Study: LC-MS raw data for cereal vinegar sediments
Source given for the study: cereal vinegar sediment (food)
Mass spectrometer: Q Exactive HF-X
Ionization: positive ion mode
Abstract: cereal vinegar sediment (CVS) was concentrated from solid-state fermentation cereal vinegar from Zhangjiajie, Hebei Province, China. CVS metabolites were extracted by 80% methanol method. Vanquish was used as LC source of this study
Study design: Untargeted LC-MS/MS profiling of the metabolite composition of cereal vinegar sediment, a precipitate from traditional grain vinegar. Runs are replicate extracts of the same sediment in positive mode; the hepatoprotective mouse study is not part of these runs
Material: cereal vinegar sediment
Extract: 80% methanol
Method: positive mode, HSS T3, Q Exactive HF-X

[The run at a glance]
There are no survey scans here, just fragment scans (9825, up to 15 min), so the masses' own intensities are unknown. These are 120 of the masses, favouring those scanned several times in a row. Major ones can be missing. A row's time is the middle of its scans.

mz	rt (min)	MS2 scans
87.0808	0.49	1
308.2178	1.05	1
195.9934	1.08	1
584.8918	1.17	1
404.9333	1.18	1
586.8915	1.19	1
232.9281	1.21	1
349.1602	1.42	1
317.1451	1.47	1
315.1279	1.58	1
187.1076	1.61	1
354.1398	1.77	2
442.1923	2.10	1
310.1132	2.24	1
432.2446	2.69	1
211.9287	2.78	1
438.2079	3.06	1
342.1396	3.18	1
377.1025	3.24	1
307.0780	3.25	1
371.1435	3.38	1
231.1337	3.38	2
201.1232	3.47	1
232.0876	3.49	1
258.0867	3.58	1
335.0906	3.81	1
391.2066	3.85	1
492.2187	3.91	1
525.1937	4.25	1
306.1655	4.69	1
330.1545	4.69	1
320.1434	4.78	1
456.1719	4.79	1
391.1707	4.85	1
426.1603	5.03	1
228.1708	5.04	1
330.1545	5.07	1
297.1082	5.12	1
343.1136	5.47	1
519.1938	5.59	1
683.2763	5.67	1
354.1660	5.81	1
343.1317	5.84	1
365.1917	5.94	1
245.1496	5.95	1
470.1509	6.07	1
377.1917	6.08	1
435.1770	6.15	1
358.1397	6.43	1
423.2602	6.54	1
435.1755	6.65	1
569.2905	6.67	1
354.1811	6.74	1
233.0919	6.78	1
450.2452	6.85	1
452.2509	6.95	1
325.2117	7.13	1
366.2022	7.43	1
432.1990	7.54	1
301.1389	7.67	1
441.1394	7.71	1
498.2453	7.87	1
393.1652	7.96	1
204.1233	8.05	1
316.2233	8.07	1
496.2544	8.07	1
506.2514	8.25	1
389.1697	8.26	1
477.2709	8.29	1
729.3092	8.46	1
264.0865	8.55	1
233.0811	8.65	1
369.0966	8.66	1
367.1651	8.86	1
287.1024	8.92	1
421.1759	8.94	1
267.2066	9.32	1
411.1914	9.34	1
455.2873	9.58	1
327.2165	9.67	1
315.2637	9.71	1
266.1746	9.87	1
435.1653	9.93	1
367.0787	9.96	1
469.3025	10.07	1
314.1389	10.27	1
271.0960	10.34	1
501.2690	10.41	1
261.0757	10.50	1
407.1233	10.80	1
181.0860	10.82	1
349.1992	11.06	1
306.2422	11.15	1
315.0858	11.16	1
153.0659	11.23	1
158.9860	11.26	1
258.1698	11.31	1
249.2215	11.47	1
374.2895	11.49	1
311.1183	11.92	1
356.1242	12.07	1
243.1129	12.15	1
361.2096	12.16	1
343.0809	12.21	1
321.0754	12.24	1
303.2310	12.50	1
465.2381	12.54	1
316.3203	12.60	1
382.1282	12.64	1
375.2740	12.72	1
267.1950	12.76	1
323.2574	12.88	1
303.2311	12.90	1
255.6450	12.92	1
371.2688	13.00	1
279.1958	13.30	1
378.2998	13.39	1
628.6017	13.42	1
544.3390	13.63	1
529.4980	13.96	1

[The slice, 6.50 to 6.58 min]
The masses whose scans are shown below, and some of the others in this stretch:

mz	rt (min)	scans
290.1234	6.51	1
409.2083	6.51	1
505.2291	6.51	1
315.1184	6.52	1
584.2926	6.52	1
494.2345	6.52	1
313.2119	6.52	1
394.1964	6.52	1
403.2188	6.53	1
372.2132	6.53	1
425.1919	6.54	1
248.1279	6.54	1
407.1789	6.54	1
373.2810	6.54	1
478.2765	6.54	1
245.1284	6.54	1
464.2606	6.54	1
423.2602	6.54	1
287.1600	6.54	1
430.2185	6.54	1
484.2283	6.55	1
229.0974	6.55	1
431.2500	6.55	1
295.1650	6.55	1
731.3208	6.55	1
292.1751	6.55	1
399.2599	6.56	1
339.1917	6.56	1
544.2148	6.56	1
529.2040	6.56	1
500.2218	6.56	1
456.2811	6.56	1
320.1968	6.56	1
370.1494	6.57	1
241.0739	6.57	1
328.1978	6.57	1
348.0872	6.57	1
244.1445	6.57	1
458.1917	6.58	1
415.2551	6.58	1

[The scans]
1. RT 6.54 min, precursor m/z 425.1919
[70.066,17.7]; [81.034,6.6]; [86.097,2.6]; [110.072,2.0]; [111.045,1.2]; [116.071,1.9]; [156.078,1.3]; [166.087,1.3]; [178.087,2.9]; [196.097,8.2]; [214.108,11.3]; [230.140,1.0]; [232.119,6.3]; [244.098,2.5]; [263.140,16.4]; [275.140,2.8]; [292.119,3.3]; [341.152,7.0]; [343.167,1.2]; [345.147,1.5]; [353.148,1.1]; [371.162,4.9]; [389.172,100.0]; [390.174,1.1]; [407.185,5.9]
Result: Ion C20H29N2O8+, likely [M+H]+ of C20H28N2O8; structure open. (p = 0.99). Likely class: Carboxylic acids and derivatives.
Peak assignments: 70.066 = C4H8N+; 81.034 = C5H5O+; 196.097 = C10H14NO3+; 214.108 = C10H16NO4+; 232.119 = C10H18NO5+ (C10H11NO3 lost); 263.140 = C14H19N2O3+ (C6H10O5 lost); 341.152 = C19H21N2O4+; 371.162 = C20H23N2O5+ (3 H2O lost); 389.172 = C20H25N2O6+ (2 H2O lost); 407.185 = C20H27N2O7+ (H2O lost)
Chance of each structure for C20H28N2O8 [M+H]+: O=C(O)C(Cc1ccccc1)NC(=O)C1CCCN1CC(=O)C(O)C(O)C(O)CO (in silico) 10%; O=C(O)C(Cc1ccccc1)NC(=O)C1CCCN1CC1(O)OC(CO)C(O)C1O (in silico) 9%; not listed 81%

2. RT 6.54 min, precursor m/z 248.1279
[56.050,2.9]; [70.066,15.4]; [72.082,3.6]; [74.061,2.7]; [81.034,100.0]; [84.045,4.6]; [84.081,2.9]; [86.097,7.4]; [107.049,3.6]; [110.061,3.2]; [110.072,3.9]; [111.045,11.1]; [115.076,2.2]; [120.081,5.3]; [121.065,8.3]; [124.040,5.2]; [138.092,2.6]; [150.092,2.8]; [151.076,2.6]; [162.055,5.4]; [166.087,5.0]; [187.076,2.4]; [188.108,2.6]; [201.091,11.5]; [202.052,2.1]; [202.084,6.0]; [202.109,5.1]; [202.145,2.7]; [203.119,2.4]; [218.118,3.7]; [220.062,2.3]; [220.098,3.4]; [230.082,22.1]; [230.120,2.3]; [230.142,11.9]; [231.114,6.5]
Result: Ion formula C14H18NO3+; adduct and structure open. (p = 1.00).
Peak assignments: 70.066 = C4H8N+ (C10H10O3 lost); 81.034 = C5H5O+ (C9H13NO2 lost); 84.045 = C4H6NO+ (C10H12O2 lost); 86.097 = C5H12N+ (C9H6O3 lost); 111.045 = C6H7O2+ (C8H11NO lost); 120.081 = C8H10N+ (C6H8O3 lost); 121.065 = C8H9O+ (C6H9NO2 lost); 124.040 = C6H6NO2+ (C8H12O lost); 162.055 = C9H8NO2+ (C5H10O lost); 166.087 = C9H12NO2+ (C5H6O lost); 201.091 = C13H13O2+ (CH5NO lost)

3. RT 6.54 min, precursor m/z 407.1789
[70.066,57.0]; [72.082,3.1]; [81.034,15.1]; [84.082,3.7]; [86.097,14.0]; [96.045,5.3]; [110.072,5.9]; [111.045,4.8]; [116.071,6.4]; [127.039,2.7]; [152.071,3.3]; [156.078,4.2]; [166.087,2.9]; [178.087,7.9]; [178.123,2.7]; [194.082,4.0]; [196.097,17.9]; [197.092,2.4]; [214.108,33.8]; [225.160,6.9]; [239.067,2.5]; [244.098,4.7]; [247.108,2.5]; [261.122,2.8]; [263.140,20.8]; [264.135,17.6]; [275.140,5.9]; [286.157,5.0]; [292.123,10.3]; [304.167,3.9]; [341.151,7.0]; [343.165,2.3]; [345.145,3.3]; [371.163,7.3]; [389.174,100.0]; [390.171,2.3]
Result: By mass alone: 116.071 C5H10NO2+, 110.072 C5H8N3+, 96.045 C5H6NO+, 86.097 C5H12N+, 81.034 C5H5O+, 70.066 C4H8N+.

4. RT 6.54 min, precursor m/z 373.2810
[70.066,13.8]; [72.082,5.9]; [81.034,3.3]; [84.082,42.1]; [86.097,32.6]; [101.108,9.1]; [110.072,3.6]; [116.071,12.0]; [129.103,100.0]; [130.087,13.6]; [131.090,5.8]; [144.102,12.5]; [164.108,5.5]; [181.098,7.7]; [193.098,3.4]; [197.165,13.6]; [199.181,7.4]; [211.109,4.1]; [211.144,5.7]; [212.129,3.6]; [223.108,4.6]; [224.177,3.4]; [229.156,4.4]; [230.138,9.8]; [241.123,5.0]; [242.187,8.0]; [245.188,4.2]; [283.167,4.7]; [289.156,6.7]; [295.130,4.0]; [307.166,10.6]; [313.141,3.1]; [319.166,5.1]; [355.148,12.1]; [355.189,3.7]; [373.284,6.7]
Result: [M+H]+ of C18H36N4O4; a weak lead is Leu-Lys-Leu, CC(C)CC(N)C(=O)NC(CCCCN)C(=O)NC(CC(C)C)C(=O)O or something close to it. (p = 0.51).
Peak assignments: 70.066 = C4H8N+; 72.082 = C4H10N+; 84.082 = C5H10N+; 86.097 = C5H12N+; 101.108 = C5H13N2+; 116.071 = C5H10NO2+; 129.103 = C6H13N2O+; 130.087 = C6H12NO2+; 144.102 = C7H14NO2+; 164.108 = C10H14NO+; 181.098 = C9H13N2O2+; 197.165 = C11H21N2O+ (C7H16N2O3 lost); 199.181 = C11H23N2O+ (C7H14N2O3 lost); 211.144 = C11H19N2O2+ (C7H18N2O2 lost); 229.156 = C11H21N2O3+ (C7H16N2O lost); 242.187 = C12H24N3O2+ (C6H13NO2 lost); 245.188 = C12H25N2O3+ (C6H12N2O lost); 373.284 = C18H37N4O4+ (precursor)

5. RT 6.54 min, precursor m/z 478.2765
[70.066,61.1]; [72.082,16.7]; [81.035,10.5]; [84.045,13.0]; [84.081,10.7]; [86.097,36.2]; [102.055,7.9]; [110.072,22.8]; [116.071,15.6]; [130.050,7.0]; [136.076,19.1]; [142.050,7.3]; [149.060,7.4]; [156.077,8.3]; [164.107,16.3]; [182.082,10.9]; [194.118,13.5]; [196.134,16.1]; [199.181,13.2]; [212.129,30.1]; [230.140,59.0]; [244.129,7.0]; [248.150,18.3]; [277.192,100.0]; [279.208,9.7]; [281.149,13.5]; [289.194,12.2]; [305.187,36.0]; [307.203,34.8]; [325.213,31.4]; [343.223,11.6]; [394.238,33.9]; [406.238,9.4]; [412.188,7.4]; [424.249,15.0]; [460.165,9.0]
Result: By mass alone: 156.077 C6H10N3O2+, 142.050 C6H8NO3+, 136.076 C8H10NO+, 130.050 C5H8NO3+, 116.071 C5H10NO2+, 110.072 C5H8N3+, 102.055 C4H8NO2+, 86.097 C5H12N+, 84.081 C5H10N+, 72.082 C4H10N+, 70.066 C4H8N+.

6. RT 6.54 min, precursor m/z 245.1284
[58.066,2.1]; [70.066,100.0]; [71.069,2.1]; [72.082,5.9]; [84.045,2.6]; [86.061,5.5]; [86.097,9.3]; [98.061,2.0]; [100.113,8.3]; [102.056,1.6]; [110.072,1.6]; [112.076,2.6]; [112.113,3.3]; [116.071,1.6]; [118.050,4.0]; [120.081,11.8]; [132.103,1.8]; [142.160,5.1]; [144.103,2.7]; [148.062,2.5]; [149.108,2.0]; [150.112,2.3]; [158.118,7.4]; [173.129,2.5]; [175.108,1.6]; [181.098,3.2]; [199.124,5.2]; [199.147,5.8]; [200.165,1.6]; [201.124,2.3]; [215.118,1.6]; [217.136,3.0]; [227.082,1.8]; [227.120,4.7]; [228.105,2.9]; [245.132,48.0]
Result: Ion formula C14H17N2O2+; adduct and structure open. Possibly formed in the source. (p = 1.00).
Peak assignments: 70.066 = C4H8N+ (C10H9NO2 lost); 72.082 = C4H10N+ (C10H7NO2 lost); 86.061 = C4H8NO+ (C10H9NO lost); 86.097 = C5H12N+ (C9H5NO2 lost); 120.081 = C8H10N+ (C6H7NO2 lost); 199.124 = C13H15N2+ (CH2O2 lost); 245.132 = C14H17N2O2+ (precursor)

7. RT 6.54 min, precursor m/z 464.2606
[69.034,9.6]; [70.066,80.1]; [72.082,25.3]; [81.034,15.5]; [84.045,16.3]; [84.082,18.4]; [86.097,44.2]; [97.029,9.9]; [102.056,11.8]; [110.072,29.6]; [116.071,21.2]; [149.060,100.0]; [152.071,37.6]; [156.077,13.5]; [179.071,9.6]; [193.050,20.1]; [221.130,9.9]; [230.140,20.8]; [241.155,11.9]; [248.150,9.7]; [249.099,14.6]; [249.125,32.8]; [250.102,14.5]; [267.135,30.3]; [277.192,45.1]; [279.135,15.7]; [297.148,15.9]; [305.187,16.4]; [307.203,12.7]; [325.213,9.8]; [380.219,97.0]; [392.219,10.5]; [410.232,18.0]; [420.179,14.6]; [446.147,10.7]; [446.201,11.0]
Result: Precursor loses 3 H2O to 410.232. By mass alone: 156.077 C6H10N3O2+, 152.071 C8H10NO2+, 116.071 C5H10NO2+, 110.072 C5H8N3+, 102.056 C4H8NO2+, 97.029 C5H5O2+, 86.097 C5H12N+, 84.082 C5H10N+, 84.045 C4H6NO+, 81.034 C5H5O+, 72.082 C4H10N+, 70.066 C4H8N+.

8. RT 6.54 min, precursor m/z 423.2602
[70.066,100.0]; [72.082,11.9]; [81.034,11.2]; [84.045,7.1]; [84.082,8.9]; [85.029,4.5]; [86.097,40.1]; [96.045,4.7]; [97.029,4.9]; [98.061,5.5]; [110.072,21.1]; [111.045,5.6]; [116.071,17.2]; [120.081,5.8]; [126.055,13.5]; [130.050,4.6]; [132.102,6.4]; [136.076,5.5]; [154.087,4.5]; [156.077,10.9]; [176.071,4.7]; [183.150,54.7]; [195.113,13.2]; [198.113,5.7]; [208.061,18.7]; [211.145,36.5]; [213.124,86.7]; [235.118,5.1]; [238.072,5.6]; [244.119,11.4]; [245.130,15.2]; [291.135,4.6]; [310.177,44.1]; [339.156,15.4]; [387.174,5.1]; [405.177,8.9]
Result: Ion C21H35N4O5+, likely [M+H]+ of C21H34N4O5; structure open. (p = 1.00).
Peak assignments: 70.066 = C4H8N+; 72.082 = C4H10N+; 81.034 = C5H5O+; 84.045 = C4H6NO+; 84.082 = C5H10N+; 85.029 = C4H5O2+; 86.097 = C5H12N+; 96.045 = C5H6NO+; 97.029 = C5H5O2+; 98.061 = C5H8NO+; 110.072 = C5H8N3+; 111.045 = C6H7O2+; 116.071 = C5H10NO2+; 120.081 = C8H10N+; 126.055 = C6H8NO2+; 130.050 = C5H8NO3+; 132.102 = C6H14NO2+; 136.076 = C8H10NO+; 154.087 = C8H12NO2+; 156.077 = C6H10N3O2+; 176.071 = C10H10NO2+; 183.150 = C10H19N2O+; 195.113 = C10H15N2O2+; 198.113 = C10H16NO3+; 208.061 = C10H10NO4+; 211.145 = C11H19N2O2+; 213.124 = C10H17N2O3+; 238.072 = C11H12NO5+ (C10H23N3 lost); 244.119 = C11H18NO5+ (C10H17N3 lost); 245.130 = C14H17N2O2+ (C7H18N2O3 lost); 291.135 = C15H19N2O4+ (C6H16N2O lost); 310.177 = C15H24N3O4+ (C6H11NO lost)

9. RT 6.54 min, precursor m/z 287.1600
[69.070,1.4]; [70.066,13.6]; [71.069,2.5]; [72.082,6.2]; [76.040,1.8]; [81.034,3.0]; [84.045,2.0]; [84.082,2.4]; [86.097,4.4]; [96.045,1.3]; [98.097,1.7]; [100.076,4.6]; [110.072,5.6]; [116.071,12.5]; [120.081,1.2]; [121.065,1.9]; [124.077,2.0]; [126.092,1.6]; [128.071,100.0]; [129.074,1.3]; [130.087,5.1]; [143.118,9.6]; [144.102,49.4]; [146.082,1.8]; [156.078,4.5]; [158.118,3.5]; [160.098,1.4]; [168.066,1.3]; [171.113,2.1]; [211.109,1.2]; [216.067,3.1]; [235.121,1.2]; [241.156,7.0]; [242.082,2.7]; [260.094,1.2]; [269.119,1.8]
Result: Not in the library, but it fragments like Pro-ile (CCC(C)C(NC(=O)C1CCCN1)C(=O)O) offset by +58.0055 = +C2H2O2. That gives C13H22N2O5 ([M+H]+). The link is tentative.
Peak assignments: 69.070 = C5H9+; 70.066 = C4H8N+; 72.082 = C4H10N+; 84.045 = C4H6NO+; 84.082 = C5H10N+; 86.097 = C5H12N+; 116.071 = C5H10NO2+ (C8H13NO3 lost); 120.081 = C8H10N+ (C5H13NO5 lost); 128.071 = C6H10NO2+ (C7H13NO3 lost); 130.087 = C6H12NO2+ (C7H11NO3 lost); 144.102 = C7H14NO2+ (C6H9NO3 lost); 241.156 = C12H21N2O3+ (CH2O2 lost)

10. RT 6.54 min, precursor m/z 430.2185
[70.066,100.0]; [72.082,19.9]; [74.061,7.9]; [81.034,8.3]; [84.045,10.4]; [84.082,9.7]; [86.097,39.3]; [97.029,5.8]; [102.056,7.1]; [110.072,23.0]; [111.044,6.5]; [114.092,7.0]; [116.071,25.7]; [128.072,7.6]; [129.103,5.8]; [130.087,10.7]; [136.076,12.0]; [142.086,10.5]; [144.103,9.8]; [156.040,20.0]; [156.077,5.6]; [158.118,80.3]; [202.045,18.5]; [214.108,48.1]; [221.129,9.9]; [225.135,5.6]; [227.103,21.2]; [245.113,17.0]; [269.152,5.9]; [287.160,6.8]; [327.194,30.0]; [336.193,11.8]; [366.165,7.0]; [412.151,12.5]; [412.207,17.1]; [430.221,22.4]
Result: Ion C19H32N3O8+, likely [M+H]+ of C19H31N3O8; structure open. (p = 0.96). Likely class: Carboxylic acids and derivatives.
Peak assignments: 70.066 = C4H8N+; 72.082 = C4H10N+; 74.061 = C3H8NO+; 81.034 = C5H5O+; 84.045 = C4H6NO+; 84.082 = C5H10N+; 86.097 = C5H12N+; 97.029 = C5H5O2+; 102.056 = C4H8NO2+; 110.072 = C5H8N3+; 111.044 = C6H7O2+; 114.092 = C6H12NO+; 116.071 = C5H10NO2+; 128.072 = C6H10NO2+; 129.103 = C6H13N2O+; 130.087 = C6H12NO2+; 136.076 = C8H10NO+; 142.086 = C7H12NO2+; 144.103 = C7H14NO2+; 156.077 = C6H10N3O2+; 158.118 = C8H16NO2+; 214.108 = C10H16NO4+; 221.129 = C12H17N2O2+; 227.103 = C10H15N2O4+; 269.152 = C13H21N2O4+ (C6H11NO4 lost); 327.194 = C16H27N2O5+ (C3H5NO3 lost); 336.193 = C17H26N3O4+ (C2H6O4 lost); 430.221 = C19H32N3O8+ (precursor)

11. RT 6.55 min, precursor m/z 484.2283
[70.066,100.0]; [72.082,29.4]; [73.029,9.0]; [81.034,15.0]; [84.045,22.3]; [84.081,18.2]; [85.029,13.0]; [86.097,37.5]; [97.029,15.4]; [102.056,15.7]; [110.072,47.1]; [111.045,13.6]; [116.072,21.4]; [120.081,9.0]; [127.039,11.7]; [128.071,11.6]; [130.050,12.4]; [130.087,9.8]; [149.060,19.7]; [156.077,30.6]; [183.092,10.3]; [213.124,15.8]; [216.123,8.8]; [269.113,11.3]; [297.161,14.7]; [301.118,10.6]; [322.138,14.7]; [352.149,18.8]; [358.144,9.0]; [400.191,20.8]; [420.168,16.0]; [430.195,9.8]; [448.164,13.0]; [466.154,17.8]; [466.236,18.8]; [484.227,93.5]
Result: By mass alone: 156.077 C6H10N3O2+, 130.087 C6H12NO2+, 130.050 C5H8NO3+, 127.039 C6H7O3+, 120.081 C8H10N+, 116.072 C5H10NO2+, 111.045 C6H7O2+, 110.072 C5H8N3+, 102.056 C4H8NO2+, 97.029 C5H5O2+, 86.097 C5H12N+, 85.029 C4H5O2+, 84.081 C5H10N+, 84.045 C4H6NO+, 81.034 C5H5O+, 73.029 C3H5O2+, 72.082 C4H10N+, 70.066 C4H8N+. Ranked ion formulas (unconfirmed): C22H34N3O9+, score 0.21.

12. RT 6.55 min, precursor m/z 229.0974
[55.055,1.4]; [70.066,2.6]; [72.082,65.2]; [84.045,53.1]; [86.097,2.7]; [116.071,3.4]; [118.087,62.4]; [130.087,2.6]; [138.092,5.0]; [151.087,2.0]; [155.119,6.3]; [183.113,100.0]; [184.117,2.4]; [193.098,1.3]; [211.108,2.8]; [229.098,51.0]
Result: Best ion formula, uncertain: C13H13N2O2+. Another ion of the same compound would help confirm this.

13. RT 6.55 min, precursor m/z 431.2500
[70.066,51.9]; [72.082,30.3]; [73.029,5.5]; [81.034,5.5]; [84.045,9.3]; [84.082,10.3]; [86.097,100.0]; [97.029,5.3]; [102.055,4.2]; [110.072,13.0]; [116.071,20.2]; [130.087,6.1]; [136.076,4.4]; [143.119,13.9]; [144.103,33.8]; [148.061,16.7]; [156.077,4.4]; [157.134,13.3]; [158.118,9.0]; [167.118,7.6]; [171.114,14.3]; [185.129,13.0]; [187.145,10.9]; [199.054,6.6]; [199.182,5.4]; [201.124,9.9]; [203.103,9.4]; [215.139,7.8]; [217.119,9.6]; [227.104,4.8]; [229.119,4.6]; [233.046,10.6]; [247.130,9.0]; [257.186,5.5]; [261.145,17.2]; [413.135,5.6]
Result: Ion C19H35N4O7+, likely [M+H]+ of C19H34N4O7; structure open. (p = 0.83).
Peak assignments: 70.066 = C4H8N+; 72.082 = C4H10N+; 73.029 = C3H5O2+; 81.034 = C5H5O+; 84.045 = C4H6NO+; 84.082 = C5H10N+; 86.097 = C5H12N+; 97.029 = C5H5O2+; 102.055 = C4H8NO2+; 110.072 = C5H8N3+; 116.071 = C5H10NO2+; 130.087 = C6H12NO2+; 136.076 = C8H10NO+; 143.119 = C7H15N2O+; 144.103 = C7H14NO2+; 148.061 = C5H10NO4+; 156.077 = C6H10N3O2+; 157.134 = C8H17N2O+; 158.118 = C8H16NO2+; 167.118 = C9H15N2O+; 171.114 = C8H15N2O2+; 185.129 = C9H17N2O2+; 187.145 = C9H19N2O2+; 199.182 = C11H23N2O+; 201.124 = C9H17N2O3+; 203.103 = C8H15N2O4+; 215.139 = C10H19N2O3+; 217.119 = C9H17N2O4+; 227.104 = C10H15N2O4+; 229.119 = C10H17N2O4+; 247.130 = C10H19N2O5+ (C9H16N2O2 lost); 261.145 = C11H21N2O5+ (C8H14N2O2 lost)

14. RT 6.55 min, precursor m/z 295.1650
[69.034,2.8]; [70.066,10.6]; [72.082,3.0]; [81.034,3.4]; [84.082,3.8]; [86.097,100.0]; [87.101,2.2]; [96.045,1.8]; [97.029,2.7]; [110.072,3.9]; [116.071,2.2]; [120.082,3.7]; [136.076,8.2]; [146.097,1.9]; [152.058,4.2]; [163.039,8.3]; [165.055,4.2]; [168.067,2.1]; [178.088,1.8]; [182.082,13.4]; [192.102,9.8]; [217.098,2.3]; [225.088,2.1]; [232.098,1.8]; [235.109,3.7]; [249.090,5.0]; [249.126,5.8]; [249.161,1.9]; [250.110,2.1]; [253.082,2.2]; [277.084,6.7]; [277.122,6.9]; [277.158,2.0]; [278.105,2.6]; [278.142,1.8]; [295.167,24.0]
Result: Ion formula C15H23N2O4+; adduct and structure open. (p = 1.00).
Peak assignments: 70.066 = C4H8N+; 86.097 = C5H12N+; 136.076 = C8H10NO+ (C7H13NO3 lost); 163.039 = C9H7O3+ (C6H16N2O lost); 165.055 = C9H9O3+ (C6H14N2O lost); 182.082 = C9H12NO3+ (C6H11NO lost); 192.102 = C11H14NO2+ (C4H9NO2 lost); 295.167 = C15H23N2O4+ (precursor)

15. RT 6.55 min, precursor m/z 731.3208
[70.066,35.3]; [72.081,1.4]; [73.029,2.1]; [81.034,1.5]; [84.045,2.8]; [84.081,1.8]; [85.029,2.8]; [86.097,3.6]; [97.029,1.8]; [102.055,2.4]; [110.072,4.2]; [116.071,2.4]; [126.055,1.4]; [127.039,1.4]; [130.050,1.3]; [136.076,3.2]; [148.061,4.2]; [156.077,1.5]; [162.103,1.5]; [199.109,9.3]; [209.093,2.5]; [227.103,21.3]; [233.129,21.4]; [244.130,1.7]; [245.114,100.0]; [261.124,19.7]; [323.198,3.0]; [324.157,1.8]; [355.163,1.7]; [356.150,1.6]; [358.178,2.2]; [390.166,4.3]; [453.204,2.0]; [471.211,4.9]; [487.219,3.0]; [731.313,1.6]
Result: Ion C34H47N6O12+, likely [M+H]+ of C34H46N6O12; structure open. (p = 0.97). Likely class: Polypeptides.
Peak assignments: 70.066 = C4H8N+; 110.072 = C5H8N3+; 148.061 = C5H10NO4+; 199.109 = C9H15N2O3+; 227.103 = C10H15N2O4+; 233.129 = C13H17N2O2+; 245.114 = C10H17N2O5+; 261.124 = C14H17N2O3+; 471.211 = C20H31N4O9+

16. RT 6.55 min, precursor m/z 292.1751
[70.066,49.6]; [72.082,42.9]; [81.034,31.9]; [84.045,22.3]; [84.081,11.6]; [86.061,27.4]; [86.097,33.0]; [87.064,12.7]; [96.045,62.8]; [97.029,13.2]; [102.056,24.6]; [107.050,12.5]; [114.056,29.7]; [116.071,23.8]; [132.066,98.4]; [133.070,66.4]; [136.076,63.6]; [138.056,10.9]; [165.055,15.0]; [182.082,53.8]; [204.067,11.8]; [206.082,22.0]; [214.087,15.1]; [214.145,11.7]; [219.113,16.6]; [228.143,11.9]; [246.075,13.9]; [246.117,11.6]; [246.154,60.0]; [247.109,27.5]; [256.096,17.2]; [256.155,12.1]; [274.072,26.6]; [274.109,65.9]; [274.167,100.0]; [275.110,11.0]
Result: Best ion formula, uncertain: C13H26NO6+. (p = 0.56).
Peak assignments: 70.066 = C4H8N+; 72.082 = C4H10N+; 81.034 = C5H5O+; 84.045 = C4H6NO+; 84.081 = C5H10N+; 86.061 = C4H8NO+; 86.097 = C5H12N+; 96.045 = C5H6NO+; 97.029 = C5H5O2+; 102.056 = C4H8NO2+ (C9H18O4 lost); 107.050 = C7H7O+; 114.056 = C5H8NO2+ (C8H18O4 lost); 116.071 = C5H10NO2+ (C8H16O4 lost); 132.066 = C5H10NO3+ (C8H16O3 lost); 136.076 = C8H10NO+; 138.056 = C7H8NO2+; 214.145 = C11H20NO3+ (C2H6O3 lost); 256.155 = C13H22NO4+ (2 H2O lost); 274.167 = C13H24NO5+ (H2O lost)

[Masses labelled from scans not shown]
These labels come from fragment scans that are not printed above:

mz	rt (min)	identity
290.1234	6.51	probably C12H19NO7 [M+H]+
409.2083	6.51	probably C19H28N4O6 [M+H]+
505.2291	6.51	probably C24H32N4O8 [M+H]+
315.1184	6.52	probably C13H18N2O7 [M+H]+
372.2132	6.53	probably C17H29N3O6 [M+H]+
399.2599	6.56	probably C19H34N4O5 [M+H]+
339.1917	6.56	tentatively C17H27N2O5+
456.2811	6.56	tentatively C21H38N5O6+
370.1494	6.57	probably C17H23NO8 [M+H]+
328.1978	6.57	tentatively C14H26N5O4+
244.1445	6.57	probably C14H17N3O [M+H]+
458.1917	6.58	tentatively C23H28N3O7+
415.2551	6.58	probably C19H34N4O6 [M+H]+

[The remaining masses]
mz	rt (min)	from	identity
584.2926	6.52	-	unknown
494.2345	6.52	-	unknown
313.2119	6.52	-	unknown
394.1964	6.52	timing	probably [M+Na]+ of the molecule that gives 372.2132 (C17H29N3O6)
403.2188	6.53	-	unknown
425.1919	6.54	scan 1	probably C20H28N2O8 [M+H]+
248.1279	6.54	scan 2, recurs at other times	C14H18NO3+ (perhaps background, or a peak's tail)
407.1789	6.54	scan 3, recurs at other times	unknown (perhaps background, or a peak's tail)
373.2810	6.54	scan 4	tentatively Leu-Lys-Leu or an isomer, C18H36N4O4 [M+H]+
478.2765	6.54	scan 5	unknown
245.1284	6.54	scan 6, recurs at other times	C14H17N2O2+ (perhaps background, or a peak's tail)
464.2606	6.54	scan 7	unknown
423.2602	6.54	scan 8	probably C21H34N4O5 [M+H]+
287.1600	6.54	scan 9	probably C13H22N2O5 [M+H]+
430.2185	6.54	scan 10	probably C19H31N3O8 [M+H]+
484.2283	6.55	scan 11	unknown
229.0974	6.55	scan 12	tentatively C13H13N2O2+
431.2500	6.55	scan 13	probably C19H34N4O7 [M+H]+
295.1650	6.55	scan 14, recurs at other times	C15H23N2O4+ (perhaps background, or a peak's tail)
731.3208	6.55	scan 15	probably C34H46N6O12 [M+H]+
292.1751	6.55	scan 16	tentatively C13H26NO6+
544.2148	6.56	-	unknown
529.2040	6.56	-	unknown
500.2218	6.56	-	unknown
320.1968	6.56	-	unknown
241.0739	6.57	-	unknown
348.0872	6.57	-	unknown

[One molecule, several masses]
- At 6.53 min, 2 masses probably come from one molecule, C17H29N3O6: 372.2132 [M+H]+ and 394.1964 [M+Na]+.